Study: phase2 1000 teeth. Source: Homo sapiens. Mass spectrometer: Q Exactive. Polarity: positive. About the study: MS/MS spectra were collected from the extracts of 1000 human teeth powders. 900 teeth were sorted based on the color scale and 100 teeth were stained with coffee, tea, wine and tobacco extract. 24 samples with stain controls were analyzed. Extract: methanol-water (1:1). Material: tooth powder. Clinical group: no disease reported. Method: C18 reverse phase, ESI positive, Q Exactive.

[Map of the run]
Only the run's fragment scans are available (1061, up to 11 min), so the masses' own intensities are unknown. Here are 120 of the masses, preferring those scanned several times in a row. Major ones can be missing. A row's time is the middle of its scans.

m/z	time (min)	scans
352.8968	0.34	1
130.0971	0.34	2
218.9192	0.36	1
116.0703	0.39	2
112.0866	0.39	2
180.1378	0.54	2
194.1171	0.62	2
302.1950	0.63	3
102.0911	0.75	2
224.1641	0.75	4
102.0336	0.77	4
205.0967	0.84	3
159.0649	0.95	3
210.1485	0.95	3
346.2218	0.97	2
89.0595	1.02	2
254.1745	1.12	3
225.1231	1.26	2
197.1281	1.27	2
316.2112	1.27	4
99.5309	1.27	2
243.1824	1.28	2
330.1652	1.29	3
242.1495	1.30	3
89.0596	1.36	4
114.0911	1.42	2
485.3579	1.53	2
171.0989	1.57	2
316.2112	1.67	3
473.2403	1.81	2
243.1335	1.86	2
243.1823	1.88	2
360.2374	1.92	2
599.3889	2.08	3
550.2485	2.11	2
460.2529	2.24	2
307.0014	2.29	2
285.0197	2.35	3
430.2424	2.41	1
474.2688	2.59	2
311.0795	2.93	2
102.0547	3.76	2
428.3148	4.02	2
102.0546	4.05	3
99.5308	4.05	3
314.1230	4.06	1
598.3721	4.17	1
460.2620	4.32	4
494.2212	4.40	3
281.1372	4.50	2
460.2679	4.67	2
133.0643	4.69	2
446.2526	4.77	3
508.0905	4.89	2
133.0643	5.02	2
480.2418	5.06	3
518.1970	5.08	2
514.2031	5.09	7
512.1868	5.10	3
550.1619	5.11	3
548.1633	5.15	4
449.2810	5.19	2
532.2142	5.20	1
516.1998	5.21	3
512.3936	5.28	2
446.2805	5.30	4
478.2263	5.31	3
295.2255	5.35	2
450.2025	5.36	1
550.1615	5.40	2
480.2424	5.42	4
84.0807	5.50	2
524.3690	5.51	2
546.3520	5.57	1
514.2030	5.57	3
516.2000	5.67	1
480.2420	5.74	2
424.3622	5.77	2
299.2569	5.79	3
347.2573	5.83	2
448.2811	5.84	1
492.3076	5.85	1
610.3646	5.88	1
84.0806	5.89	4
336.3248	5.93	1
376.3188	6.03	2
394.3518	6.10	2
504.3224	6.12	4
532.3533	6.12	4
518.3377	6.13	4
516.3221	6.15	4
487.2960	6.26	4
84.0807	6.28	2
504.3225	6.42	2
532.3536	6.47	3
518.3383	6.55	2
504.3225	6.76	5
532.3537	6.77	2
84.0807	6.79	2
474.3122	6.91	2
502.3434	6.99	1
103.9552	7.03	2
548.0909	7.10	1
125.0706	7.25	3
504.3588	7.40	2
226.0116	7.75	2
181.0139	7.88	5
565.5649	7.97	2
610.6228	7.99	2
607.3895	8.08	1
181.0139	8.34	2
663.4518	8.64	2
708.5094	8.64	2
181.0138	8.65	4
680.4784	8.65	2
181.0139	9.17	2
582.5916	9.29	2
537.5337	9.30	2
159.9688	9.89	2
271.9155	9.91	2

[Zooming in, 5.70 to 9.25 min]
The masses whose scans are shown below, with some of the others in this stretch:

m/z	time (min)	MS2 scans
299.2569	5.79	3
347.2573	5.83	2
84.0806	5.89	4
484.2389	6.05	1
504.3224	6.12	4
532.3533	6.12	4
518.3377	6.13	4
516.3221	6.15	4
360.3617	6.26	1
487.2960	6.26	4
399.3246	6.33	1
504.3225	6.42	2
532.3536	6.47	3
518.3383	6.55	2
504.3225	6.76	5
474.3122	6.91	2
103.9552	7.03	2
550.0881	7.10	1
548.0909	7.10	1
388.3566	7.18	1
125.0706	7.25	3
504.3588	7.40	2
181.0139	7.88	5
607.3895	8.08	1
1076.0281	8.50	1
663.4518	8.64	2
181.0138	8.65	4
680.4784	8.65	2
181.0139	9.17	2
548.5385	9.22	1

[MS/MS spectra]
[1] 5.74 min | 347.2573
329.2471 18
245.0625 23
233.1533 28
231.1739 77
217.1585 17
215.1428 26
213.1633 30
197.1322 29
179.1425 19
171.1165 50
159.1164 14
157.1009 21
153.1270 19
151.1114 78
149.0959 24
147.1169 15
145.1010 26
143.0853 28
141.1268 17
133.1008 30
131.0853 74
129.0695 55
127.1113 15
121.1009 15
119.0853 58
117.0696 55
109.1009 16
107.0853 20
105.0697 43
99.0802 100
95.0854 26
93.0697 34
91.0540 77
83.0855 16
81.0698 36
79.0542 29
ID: Ion formula C22H35O3+; adduct and structure open.
Fragment ions: 329.2471: C22H33O2+ (loss of H2O); 233.1533: C15H21O2+; 231.1739: C16H23O+; 217.1585: C15H21O+; 215.1428: C15H19O+; 213.1633: C16H21+; 179.1425: C12H19O+; 171.1165: C13H15+; 159.1164: C12H15+; 157.1009: C12H13+; 153.1270: C10H17O+; 151.1114: C10H15O+; 149.0959: C10H13O+; 147.1169: C11H15+; 145.1010: C11H13+; 143.0853: C11H11+; 141.1268: C9H17O+; 133.1008: C10H13+; 131.0853: C10H11+; 129.0695: C10H9+; 127.1113: C8H15O+; 121.1009: C9H13+; 119.0853: C9H11+; 117.0696: C9H9+; 109.1009: C8H13+; 107.0853: C8H11+; 105.0697: C8H9+; 99.0802: C6H11O+; 95.0854: C7H11+; 93.0697: C7H9+; 91.0540: C7H7+; 83.0855: C6H11+; 81.0698: C6H9+; 79.0542: C6H7+

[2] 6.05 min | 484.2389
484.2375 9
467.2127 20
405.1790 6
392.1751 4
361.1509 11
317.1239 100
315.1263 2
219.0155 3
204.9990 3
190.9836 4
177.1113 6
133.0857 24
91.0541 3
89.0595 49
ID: Best ion formula, uncertain: C23H42Cl2NO5+. The selected precursor is its M+2 isotope peak.

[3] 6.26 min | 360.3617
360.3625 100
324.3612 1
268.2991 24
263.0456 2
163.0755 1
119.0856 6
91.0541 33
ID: Ion formula C25H46N+; adduct and structure open. Class: Benzene and substituted derivatives.
Fragment ions: 360.3625: C25H46N+ (precursor); 268.2991: C18H38N+ (loss of C7H8); 119.0856: C9H11+; 91.0541: C7H7+

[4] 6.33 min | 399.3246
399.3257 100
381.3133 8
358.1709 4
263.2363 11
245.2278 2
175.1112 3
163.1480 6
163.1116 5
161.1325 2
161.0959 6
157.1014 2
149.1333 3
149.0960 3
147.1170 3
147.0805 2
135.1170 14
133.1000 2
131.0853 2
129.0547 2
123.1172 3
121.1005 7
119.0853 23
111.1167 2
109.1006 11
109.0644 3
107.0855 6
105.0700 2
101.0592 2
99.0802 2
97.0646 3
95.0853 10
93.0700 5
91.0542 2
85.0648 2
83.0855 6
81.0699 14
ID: Ion formula C27H43O2+; adduct and structure open.
Fragment ions: 399.3257: C27H43O2+ (precursor); 381.3133: C27H41O+ (loss of H2O); 263.2363: C18H31O+; 175.1112: C12H15O+; 163.1480: C12H19+; 163.1116: C11H15O+; 161.1325: C12H17+; 161.0959: C11H13O+; 157.1014: C12H13+; 149.0960: C10H13O+; 147.1170: C11H15+; 147.0805: C10H11O+; 135.1170: C10H15+; 133.1000: C10H13+; 131.0853: C10H11+; 123.1172: C9H15+; 121.1005: C9H13+; 119.0853: C9H11+; 111.1167: C8H15+; 109.1006: C8H13+; 109.0644: C7H9O+; 107.0855: C8H11+; 105.0700: C8H9+; 101.0592: C5H9O2+; 99.0802: C6H11O+; 97.0646: C6H9O+; 95.0853: C7H11+; 93.0700: C7H9+; 91.0542: C7H7+; 85.0648: C5H9O+; 83.0855: C6H11+; 81.0699: C6H9+

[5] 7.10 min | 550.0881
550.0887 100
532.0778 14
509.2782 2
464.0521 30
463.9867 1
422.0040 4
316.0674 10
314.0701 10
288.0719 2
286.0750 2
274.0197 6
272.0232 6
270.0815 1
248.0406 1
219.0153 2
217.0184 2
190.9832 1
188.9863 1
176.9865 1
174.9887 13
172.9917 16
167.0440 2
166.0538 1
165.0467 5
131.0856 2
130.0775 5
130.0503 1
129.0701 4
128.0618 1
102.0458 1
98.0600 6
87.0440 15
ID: Level 4: C16H14F3N9O10 | [M+H]+.
Fragment ions: 550.0887: C16H15F3N9O10+ (precursor); 532.0778: C16H13F3N9O9+ (loss of H2O); 464.0521: C12H9F3N9O8+ (loss of C4H6O2); 422.0040: C9H3F3N9O8+; 167.0440: C7H7N2O3+; 165.0467: C5H7F2N2O2+; 130.0775: C5H9FN3+; 98.0600: C5H8NO+; 87.0440: C4H7O2+

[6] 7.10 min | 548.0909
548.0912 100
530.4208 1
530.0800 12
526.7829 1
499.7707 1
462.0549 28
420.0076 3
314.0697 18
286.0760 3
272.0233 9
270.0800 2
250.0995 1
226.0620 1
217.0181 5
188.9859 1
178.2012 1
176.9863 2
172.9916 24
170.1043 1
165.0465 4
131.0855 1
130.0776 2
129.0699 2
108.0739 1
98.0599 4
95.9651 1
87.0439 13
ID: Best formula C25H12F3N7O5 as [M+H]+; not identified further.
Fragment ions: 548.0912: C25H13F3N7O5+ (precursor); 530.0800: C25H11F3N7O4+ (loss of H2O)

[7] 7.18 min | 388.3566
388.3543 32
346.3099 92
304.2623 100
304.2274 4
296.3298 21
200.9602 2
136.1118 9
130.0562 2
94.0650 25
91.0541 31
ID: Likely formula C26H45NO ([M+H]+, ion C26H46NO+). Class: Benzene and substituted derivatives.
Chance of each structure for C26H45NO [M+H]+: N-[2,6-di(propan-2-yl)phenyl]tetradecanamide, CCCCCCCCCCCCCC(=O)Nc1c(C(C)C)cccc1C(C)C, p=51%; other, p=49%
Fragment ions: 388.3543: C26H46NO+ (precursor); 346.3099: C23H40NO+ (loss of C3H6); 304.2623: C20H34NO+ (loss of C6H12); 296.3298: C20H42N+ (loss of C6H4O); 136.1118: C9H14N+; 94.0650: C6H8N+; 91.0541: C7H7+

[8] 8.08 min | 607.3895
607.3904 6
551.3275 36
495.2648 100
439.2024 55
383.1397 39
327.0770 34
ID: Likely formula C38H55O4P ([M+H]+, ion C38H56O4P+).
Chance of each structure for C38H55O4P [M+H]+: CC(C)(C)c1ccc(OP(=O)(Oc2ccc(C(C)(C)C)cc2C(C)(C)C)Oc2ccc(C(C)(C)C)cc2C(C)(C)C)cc1 (in silico), p=15%; (2-tert-butylphenyl) bis(2,4-ditert-butylphenyl) phosphate, CC(C)(C)c1ccc(OP(=O)(Oc2ccccc2C(C)(C)C)Oc2ccc(C(C)(C)C)cc2C(C)(C)C)c(C(C)(C)C)c1, p=14%; other, p=71%
Fragment ions: 607.3904: C38H56O4P+ (precursor); 551.3275: C34H48O4P+ (loss of C4H8); 495.2648: C30H40O4P+; 439.2024: C26H32O4P+; 383.1397: C22H24O4P+; 327.0770: C18H16O4P+

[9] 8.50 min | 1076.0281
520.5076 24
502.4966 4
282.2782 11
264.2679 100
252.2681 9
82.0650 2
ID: Ion formula C68H135N2O6+; adduct and structure open. Class: Sphingolipids.
Fragment ions: 502.4966: C34H64NO+; 282.2782: C18H36NO+; 264.2679: C18H34N+; 252.2681: C17H34N+

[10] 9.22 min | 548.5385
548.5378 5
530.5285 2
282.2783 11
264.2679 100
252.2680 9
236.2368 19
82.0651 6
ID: The fragments point to ceramide: Cer 18:1;O2/18:0, C36H71NO3, [M+H-H2O]+.
Fragment ions: 548.5378: C36H70NO2+ (precursor); 282.2783: C18H36NO+; 264.2679: C18H34N+; 252.2680: C17H34N+; 236.2368: C16H30N+; 82.0651: C5H8N+

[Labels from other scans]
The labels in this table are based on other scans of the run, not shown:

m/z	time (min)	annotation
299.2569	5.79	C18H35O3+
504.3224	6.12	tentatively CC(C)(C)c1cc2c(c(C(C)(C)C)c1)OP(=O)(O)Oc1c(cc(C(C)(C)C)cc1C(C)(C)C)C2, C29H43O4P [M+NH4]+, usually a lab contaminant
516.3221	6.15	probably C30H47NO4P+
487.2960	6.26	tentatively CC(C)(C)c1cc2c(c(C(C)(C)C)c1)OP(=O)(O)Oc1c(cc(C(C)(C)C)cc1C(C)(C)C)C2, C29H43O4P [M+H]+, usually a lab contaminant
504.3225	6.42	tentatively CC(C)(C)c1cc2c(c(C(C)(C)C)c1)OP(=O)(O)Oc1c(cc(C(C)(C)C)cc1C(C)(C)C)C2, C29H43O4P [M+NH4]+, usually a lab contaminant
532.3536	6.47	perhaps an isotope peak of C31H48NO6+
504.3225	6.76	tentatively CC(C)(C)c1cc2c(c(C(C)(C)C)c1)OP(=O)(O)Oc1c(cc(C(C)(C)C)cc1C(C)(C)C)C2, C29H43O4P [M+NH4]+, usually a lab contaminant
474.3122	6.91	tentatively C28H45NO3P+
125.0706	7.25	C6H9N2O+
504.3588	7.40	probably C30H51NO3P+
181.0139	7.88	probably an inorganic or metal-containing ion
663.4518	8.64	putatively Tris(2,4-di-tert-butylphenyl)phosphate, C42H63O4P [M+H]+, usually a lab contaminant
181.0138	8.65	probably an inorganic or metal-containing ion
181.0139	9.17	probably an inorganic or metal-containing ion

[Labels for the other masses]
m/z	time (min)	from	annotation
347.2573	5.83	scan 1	C22H35O3+
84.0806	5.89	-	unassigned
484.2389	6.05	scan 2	perhaps an isotope peak of C23H42Cl2NO5+
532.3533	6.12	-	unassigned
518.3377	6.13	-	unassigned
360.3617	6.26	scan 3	C25H46N+
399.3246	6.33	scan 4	C27H43O2+
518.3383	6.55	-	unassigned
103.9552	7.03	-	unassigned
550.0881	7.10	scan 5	probably C16H14F3N9O10 [M+H]+
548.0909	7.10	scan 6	probably C25H12F3N7O5 [M+H]+
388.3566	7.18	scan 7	probably C26H45NO [M+H]+
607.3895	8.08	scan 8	probably C38H55O4P [M+H]+
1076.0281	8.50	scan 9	C68H135N2O6+
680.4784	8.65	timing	probably [M+NH4]+ of the molecule that gives 663.4518 (putatively Tris(2,4-di-tert-butylphenyl)phosphate), usually a lab contaminant
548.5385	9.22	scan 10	Cer 18:1;O2/18:0, C36H71NO3 [M+H-H2O]+

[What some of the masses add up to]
- At 8.64 min, 2 masses probably come from one molecule, putatively Tris(2,4-di-tert-butylphenyl)phosphate (C42H63O4P), usually a lab contaminant: 663.4518 [M+H]+ and 680.4784 [M+NH4]+.